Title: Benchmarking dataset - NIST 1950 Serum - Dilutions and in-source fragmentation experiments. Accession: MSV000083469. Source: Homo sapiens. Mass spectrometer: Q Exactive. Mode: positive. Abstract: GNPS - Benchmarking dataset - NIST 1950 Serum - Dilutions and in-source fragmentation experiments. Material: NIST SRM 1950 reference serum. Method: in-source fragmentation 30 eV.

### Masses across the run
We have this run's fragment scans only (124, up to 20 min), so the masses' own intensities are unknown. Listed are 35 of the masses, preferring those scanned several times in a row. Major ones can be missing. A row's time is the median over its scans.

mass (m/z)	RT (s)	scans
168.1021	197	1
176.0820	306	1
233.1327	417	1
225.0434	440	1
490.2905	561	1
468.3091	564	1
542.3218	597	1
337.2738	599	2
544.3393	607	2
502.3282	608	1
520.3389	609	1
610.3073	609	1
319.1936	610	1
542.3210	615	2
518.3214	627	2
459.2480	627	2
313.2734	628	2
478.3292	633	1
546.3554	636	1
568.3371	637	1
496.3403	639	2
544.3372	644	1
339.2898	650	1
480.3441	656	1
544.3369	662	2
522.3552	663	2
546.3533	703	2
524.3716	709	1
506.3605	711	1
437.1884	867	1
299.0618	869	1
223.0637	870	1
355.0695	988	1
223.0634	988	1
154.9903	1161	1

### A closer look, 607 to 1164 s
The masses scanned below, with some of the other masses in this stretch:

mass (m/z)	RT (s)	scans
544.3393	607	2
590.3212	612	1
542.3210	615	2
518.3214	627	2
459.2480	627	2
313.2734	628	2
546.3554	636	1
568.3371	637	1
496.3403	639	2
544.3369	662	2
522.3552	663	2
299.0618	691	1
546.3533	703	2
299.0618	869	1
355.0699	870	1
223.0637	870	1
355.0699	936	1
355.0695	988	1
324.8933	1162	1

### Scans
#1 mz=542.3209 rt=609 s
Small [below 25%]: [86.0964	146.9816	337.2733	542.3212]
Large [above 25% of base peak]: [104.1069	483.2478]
Ion C26H50NNaO7P+, likely [M+Na]+ of C26H50NO7P; structure open. Class: Glycerophospholipids.
Annotated peaks: 86.0964 = C5H12N+ | 104.1069 = C5H14NO+ | 146.9816 = C2H5NaO4P+ | 337.2733 = C21H37O3+ | 483.2478 = C23H41NaO7P+ loss of C3H9N | 542.3212 = C26H50NNaO7P+ precursor

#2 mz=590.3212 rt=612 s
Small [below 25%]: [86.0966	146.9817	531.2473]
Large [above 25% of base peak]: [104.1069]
Tentatively the lipid LPC 22:6 (C30H50NO7P, [M+Na]+).
Annotated peaks: 86.0966 = C5H12N+ | 104.1069 = C5H14NO+ | 146.9817 = C2H5NaO4P+ | 531.2473 = C27H41NaO7P+ loss of C3H9N

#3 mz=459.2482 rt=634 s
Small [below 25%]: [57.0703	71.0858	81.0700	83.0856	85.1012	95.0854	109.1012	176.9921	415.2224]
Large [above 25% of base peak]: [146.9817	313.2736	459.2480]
Tentative composition C21H41NaO7P+.
Ranked candidates for C21H41O7P [M+Na]+: CCCCCCCCCCCCCCCC(=O)OCC(O)COP1(=O)OCCO1 (in silico) 12% | other 88%
Annotated peaks: 57.0703 = C4H9+ | 71.0858 = C5H11+ | 81.0700 = C6H9+ | 83.0856 = C6H11+ | 85.1012 = C6H13+ | 95.0854 = C7H11+ | 109.1012 = C8H13+ | 146.9817 = C2H5NaO4P+ | 176.9921 = C3H7NaO5P+ | 313.2736 = C19H37O3+ | 459.2480 = C21H41NaO7P+ precursor

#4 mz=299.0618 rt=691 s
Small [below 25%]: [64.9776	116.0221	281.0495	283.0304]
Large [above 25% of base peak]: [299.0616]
Likely metal adduct ion. A better scan would help confirm this.

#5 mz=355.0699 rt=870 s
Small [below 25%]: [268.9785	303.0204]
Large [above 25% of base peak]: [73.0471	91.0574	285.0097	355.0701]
Likely siloxane background ion.

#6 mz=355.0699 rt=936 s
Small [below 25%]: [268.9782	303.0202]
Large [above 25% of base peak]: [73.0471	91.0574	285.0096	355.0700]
Likely siloxane background ion.

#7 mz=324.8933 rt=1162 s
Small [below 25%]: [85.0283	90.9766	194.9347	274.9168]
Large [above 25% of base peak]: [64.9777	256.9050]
Likely inorganic or metal-containing ion.

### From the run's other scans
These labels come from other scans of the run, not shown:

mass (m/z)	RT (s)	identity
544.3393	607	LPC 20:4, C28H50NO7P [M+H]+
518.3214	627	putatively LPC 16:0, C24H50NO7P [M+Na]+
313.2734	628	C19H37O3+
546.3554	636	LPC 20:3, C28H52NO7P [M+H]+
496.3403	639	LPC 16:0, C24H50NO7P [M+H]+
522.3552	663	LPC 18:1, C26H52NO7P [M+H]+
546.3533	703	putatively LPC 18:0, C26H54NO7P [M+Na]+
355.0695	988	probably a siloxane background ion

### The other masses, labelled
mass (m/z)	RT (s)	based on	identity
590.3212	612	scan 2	tentatively LPC 22:6, C30H50NO7P [M+Na]+
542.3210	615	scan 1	probably C26H50NO7P [M+Na]+
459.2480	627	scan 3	tentatively C21H41NaO7P+
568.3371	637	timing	probably [M+Na]+ of the molecule that gives 546.3554 (LPC 20:3)
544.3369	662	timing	probably [M+Na]+ of the molecule that gives 522.3552 (LPC 18:1)
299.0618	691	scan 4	probably a metal adduct ion
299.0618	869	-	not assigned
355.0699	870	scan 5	probably a siloxane background ion
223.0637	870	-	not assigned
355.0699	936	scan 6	probably a siloxane background ion
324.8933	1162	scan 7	probably an inorganic or metal-containing ion

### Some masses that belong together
- At 636 s, 2 masses probably come from one molecule, LPC 20:3 (C28H52NO7P): 546.3554 [M+H]+ and 568.3371 [M+Na]+.
- At 663 s, 2 masses probably come from one molecule, LPC 18:1 (C26H52NO7P): 522.3552 [M+H]+ and 544.3369 [M+Na]+.